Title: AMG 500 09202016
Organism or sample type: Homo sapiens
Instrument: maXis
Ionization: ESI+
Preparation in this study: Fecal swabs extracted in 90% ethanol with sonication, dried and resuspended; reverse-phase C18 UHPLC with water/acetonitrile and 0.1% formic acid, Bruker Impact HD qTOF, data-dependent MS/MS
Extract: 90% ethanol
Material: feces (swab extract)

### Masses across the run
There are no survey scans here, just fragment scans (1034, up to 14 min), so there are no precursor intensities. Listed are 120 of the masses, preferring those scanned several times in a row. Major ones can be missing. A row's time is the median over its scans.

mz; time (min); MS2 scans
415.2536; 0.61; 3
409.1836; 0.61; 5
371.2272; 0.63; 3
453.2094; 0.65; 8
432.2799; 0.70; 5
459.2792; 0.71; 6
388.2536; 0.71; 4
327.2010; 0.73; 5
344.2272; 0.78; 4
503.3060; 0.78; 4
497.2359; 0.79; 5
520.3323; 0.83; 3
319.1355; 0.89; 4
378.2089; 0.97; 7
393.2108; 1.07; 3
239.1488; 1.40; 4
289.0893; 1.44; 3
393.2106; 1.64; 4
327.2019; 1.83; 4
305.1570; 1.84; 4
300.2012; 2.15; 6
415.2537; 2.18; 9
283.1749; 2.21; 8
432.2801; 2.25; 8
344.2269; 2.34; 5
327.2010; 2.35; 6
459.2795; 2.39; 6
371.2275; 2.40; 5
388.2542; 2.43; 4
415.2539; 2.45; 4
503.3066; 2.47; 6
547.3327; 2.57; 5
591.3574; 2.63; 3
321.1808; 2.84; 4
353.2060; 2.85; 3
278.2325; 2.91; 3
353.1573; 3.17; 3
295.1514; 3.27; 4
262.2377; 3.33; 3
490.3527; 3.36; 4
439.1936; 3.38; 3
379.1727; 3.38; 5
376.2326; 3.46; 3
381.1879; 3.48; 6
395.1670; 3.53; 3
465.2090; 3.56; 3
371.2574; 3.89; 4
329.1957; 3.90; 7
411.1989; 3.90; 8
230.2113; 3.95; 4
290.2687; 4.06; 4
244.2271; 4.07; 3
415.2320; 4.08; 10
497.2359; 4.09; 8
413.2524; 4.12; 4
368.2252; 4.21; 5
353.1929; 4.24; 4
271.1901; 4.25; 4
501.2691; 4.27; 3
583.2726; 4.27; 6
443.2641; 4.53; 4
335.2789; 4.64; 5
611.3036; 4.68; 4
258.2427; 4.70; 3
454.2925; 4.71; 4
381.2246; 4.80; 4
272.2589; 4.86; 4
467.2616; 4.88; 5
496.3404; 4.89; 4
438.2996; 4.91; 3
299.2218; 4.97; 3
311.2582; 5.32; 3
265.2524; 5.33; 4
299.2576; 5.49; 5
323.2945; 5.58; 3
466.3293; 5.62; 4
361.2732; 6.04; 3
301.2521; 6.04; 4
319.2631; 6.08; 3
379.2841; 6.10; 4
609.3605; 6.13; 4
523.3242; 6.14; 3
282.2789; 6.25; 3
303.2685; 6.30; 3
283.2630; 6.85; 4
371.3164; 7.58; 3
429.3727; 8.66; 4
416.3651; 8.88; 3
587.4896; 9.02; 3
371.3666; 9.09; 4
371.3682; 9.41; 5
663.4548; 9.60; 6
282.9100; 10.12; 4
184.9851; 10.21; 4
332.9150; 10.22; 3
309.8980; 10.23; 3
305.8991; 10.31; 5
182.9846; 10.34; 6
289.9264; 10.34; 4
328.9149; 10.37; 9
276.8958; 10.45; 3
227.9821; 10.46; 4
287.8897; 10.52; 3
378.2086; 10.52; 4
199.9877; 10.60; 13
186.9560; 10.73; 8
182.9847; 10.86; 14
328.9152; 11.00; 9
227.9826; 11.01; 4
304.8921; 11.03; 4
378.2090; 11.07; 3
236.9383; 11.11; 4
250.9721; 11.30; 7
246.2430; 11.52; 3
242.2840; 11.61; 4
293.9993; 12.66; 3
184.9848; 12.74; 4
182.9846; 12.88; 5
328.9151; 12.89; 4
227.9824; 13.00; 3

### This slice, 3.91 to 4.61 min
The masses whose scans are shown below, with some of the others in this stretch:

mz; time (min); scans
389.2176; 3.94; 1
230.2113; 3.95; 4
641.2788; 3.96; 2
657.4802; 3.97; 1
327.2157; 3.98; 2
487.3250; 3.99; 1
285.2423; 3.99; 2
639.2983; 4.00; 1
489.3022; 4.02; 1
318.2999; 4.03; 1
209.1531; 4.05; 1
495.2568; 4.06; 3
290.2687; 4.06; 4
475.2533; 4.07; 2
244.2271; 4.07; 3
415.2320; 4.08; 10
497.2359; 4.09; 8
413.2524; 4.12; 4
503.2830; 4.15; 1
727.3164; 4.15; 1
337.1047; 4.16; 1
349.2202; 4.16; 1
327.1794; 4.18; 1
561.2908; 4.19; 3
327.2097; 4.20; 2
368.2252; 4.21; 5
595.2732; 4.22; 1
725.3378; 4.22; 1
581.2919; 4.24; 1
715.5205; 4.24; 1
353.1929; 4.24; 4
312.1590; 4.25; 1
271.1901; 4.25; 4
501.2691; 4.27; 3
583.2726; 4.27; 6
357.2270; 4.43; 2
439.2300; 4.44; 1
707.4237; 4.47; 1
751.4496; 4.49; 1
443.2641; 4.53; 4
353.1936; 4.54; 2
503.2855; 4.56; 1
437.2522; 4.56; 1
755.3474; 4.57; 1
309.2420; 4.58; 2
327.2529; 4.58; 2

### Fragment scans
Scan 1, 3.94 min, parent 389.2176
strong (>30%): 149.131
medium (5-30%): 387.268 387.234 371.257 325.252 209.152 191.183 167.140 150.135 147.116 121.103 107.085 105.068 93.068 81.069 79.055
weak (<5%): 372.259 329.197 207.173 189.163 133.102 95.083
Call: Ion C19H33O8+, likely [M+H]+ of C19H32O8; structure open. This ion alone may not settle the call. (p = 0.79).
Peak assignments: 209.152 C13H21O2+; 207.173 C14H23O+; 189.163 C14H21+; 149.131 C11H17+; 147.116 C11H15+; 107.085 C8H11+; 105.068 C8H9+; 93.068 C7H9+; 81.069 C6H9+

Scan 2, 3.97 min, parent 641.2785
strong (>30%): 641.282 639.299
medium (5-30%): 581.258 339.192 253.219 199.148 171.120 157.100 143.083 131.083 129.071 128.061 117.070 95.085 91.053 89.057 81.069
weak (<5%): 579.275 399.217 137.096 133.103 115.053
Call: Low-mass fragments fit 157.100 C12H13+, 95.085 C7H11+, 91.053 C7H7+, 81.069 C6H9+. No confident formula. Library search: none.

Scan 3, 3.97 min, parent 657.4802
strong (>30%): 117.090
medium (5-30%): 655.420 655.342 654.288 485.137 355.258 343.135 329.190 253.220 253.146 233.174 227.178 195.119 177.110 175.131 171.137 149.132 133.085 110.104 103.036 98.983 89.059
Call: [M+H]+ of C33H68O12; best candidate, uncertain: PPG (11), CC(O)COC(C)COC(C)COC(C)COC(C)COC(C)COC(C)COC(C)COC(C)COC(C)COC(C)CO. This scan alone may not settle the call. (p = 0.65).
Peak assignments: 233.174 C12H25O4+; 227.178 C17H23+; 171.137 C10H19O2+; 149.132 C11H17+; 133.085 C6H13O3+; 117.090 C6H13O2+; 89.059 C4H9O2+
Possible structures for C33H68O12 [M+H]+ (probability): PPG (11), CC(O)COC(C)COC(C)COC(C)COC(C)COC(C)COC(C)COC(C)COC(C)COC(C)COC(C)CO: 65%; none of these: 35%

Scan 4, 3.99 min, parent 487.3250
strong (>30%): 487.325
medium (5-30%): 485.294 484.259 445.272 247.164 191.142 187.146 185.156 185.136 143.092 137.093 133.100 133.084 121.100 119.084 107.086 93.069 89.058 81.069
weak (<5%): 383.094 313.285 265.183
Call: Low-mass fragments fit 143.092 C5H11N4O+, 133.100 C10H13+, 121.100 C9H13+, 119.084 C9H11+, 93.069 C7H9+, 81.069 C6H9+. No confident formula. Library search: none.

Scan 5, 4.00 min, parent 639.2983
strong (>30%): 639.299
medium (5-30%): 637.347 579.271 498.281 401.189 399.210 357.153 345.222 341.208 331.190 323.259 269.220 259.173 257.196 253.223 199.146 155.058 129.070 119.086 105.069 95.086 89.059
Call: Low-mass fragments fit 129.070 C10H9+, 105.069 C8H9+, 89.059 C4H9O2+. Possible markers: 89.059 (polyethylene glycol unit). No confident formula. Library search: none.

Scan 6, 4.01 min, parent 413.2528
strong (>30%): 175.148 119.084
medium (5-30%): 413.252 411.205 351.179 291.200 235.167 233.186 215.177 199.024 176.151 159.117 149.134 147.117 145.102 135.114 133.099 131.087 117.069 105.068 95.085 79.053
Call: Best ion formula, uncertain: C22H37O7+. This scan alone may not settle the call. (p = 0.89).
Peak assignments: 413.252 precursor; 351.179 C19H27O6+; 235.167 C15H23O2+; 175.148 C13H19+; 159.117 C12H15+; 133.099 C10H13+; 117.069 C9H9+; 95.085 C7H11+; 79.053 C6H7+

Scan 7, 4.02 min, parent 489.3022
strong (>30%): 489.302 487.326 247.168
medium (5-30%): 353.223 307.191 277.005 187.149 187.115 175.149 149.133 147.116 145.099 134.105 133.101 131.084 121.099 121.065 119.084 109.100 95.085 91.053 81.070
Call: Low-mass fragments fit 147.116 C11H15+, 133.101 C10H13+, 131.084 C10H11+, 95.085 C7H11+. No confident formula. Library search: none.

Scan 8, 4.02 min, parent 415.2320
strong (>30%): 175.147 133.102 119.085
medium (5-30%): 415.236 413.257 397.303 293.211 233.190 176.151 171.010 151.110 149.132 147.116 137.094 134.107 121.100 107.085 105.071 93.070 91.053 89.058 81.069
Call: Ion C21H35O8+, likely [M+H]+ of C21H34O8; structure open. (p = 0.83).
Peak assignments: 233.190 C16H25O+; 175.147 C13H19+; 151.110 C10H15O+; 149.132 C11H17+; 147.116 C11H15+; 121.100 C9H13+; 119.085 C9H11+; 107.085 C8H11+; 93.070 C7H9+; 91.053 C7H7+; 81.069 C6H9+

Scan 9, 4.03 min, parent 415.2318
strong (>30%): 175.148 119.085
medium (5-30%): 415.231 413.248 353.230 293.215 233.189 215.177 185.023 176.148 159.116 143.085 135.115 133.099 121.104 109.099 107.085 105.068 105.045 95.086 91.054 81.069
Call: Ion C21H35O8+, likely [M+H]+ of C21H34O8; structure open. (p = 0.83).
Peak assignments: 415.231 precursor; 353.230 C20H33O5+ loss of CH2O3; 233.189 C16H25O+; 215.177 C16H23+; 175.148 C13H19+; 159.116 C12H15+; 143.085 C11H11+; 135.115 C10H15+; 119.085 C9H11+; 107.085 C8H11+; 105.068 C8H9+; 95.086 C7H11+; 91.054 C7H7+; 81.069 C6H9+
Possible structures for C21H34O8 [M+H]+ (probability): CC(=O)OC(C)C=CC1=C(C)CC(OC2OC(CO)C(O)C(O)C2O)CC1(C)C (in silico): 11%; none of these: 89%

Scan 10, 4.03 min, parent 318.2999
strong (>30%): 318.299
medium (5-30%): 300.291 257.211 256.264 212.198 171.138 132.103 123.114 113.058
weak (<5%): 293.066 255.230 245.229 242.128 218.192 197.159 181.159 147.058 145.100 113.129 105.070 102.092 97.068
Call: Best ion formula, uncertain: C18H40NO3+.

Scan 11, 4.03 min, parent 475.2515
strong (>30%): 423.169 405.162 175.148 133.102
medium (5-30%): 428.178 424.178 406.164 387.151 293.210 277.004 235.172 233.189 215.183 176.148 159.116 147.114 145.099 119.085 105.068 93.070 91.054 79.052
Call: Low-mass fragments fit 159.116 C12H15+, 119.085 C9H11+, 93.070 C7H9+, 91.054 C7H7+. Possible markers: 91.054 (benzyl or tropylium). No confident formula. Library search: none.

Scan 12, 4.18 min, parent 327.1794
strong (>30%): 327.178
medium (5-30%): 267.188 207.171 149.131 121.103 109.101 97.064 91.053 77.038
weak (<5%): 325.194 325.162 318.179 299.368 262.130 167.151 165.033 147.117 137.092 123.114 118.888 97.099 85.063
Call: Low-mass fragments fit 149.131 C11H17+, 97.064 C6H9O+, 91.053 C7H7+, 77.038 C6H5+. Possible markers: 91.053 (benzyl or tropylium). No confident formula. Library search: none.

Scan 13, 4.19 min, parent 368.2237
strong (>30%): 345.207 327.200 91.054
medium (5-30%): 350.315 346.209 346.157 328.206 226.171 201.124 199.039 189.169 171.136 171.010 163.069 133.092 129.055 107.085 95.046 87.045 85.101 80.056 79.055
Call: Low-mass fragments fit 107.085 C8H11+, 91.054 C7H7+, 85.101 C6H13+. Possible markers: 91.054 (benzyl or tropylium). No confident formula. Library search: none.

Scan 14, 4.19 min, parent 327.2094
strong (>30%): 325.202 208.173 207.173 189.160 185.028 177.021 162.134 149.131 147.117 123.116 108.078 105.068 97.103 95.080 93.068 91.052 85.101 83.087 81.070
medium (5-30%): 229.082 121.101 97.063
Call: Low-mass fragments fit 147.117 C11H15+, 123.116 C9H15+, 121.101 C9H13+. No confident formula. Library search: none.

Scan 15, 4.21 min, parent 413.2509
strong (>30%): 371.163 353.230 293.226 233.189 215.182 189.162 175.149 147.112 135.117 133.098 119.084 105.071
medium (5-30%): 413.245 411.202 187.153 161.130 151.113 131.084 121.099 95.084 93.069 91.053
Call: Best ion formula, uncertain: C22H37O7+. This scan alone may not settle the call.

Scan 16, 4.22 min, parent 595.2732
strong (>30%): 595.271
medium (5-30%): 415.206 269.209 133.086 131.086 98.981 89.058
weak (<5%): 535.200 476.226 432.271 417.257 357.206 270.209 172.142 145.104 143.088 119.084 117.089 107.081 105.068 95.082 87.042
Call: Best ion formula, uncertain: C28H44NaO12+. This scan alone may not settle the call.

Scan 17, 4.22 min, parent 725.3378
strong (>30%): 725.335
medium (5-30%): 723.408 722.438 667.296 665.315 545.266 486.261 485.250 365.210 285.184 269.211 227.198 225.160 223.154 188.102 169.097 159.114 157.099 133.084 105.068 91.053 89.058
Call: Neutral losses: C2H4O2 to 665.315. No confident formula. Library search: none.

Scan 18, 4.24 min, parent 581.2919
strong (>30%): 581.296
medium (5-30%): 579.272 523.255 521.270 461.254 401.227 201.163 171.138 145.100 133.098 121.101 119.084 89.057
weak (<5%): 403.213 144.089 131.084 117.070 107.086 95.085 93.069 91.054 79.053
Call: Neutral losses: C2H4O2 to 521.270, C6H12O6 to 401.227. Low-mass fragments fit 131.084 C10H11+, 121.101 C9H13+, 119.084 C9H11+, 95.085 C7H11+, 93.069 C7H9+. No confident formula. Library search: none.

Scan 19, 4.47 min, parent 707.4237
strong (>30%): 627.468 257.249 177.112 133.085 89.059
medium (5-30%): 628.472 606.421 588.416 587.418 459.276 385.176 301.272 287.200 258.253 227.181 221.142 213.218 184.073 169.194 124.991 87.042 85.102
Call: Low-mass fragments fit 169.194 C12H25+, 133.085 C6H13O3+, 89.059 C4H9O2+. Possible markers: 133.085 (polyethylene glycol unit), 89.059 (polyethylene glycol unit). No confident formula. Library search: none.

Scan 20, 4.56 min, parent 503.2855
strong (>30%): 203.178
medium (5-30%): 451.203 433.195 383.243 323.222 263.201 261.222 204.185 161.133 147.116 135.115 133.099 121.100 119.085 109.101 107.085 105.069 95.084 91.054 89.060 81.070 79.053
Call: Neutral losses: C6H12O6 to 323.222. Low-mass fragments fit 147.116 C11H15+, 121.100 C9H13+, 119.085 C9H11+, 109.101 C8H13+, 107.085 C8H11+, 105.069 C8H9+, 91.054 C7H7+, 89.060 C4H9O2+. No confident formula. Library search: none.

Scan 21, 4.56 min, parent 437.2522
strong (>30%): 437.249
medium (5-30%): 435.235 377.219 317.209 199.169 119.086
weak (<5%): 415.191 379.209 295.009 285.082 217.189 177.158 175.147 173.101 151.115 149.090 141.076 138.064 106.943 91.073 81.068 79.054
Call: Low-mass fragments fit 141.076 C5H9N4O+, 79.054 C6H7+. No confident formula. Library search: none.

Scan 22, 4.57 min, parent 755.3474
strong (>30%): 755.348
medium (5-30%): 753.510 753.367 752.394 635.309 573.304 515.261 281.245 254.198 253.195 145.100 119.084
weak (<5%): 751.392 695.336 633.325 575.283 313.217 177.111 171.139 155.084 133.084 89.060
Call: Neutral losses: C6H12O6 to 575.283. Low-mass fragments fit 145.100 C11H13+, 119.084 C9H11+, 89.060 C4H9O2+. Possible markers: 89.060 (polyethylene glycol unit). No confident formula. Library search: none.

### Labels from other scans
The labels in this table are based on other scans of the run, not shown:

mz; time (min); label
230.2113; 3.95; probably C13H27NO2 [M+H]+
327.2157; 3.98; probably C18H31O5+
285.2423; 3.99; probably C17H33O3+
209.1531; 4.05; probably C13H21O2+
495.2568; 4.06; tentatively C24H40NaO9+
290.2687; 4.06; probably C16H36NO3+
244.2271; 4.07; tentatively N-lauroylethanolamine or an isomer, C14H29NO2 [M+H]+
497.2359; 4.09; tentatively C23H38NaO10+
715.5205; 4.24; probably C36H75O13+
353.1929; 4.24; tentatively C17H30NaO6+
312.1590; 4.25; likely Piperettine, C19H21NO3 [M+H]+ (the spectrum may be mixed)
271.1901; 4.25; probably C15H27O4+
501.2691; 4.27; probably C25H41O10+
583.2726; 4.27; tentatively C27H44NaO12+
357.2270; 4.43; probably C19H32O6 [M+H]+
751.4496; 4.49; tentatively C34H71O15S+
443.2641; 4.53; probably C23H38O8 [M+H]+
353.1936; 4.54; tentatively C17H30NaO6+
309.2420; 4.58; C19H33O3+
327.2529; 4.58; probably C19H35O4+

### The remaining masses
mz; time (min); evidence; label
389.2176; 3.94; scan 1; probably C19H32O8 [M+H]+
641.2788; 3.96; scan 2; unassigned
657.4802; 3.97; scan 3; tentatively PPG (11), C33H68O12 [M+H]+, usually a lab contaminant
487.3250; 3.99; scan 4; unassigned
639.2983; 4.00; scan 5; unassigned
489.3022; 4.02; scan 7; unassigned
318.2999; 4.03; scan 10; tentatively C18H40NO3+
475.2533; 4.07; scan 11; unassigned
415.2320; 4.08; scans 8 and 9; probably C21H34O8 [M+H]+
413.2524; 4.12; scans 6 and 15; tentatively C22H37O7+
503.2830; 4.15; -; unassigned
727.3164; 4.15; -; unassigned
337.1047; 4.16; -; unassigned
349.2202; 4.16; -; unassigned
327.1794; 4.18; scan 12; unassigned
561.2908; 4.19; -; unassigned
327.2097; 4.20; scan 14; unassigned
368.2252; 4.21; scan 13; unassigned
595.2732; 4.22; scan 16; tentatively C28H44NaO12+
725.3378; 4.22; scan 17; unassigned
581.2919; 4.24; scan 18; unassigned
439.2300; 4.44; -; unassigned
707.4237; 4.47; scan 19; unassigned
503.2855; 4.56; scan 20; unassigned
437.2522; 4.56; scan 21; unassigned
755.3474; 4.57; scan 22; unassigned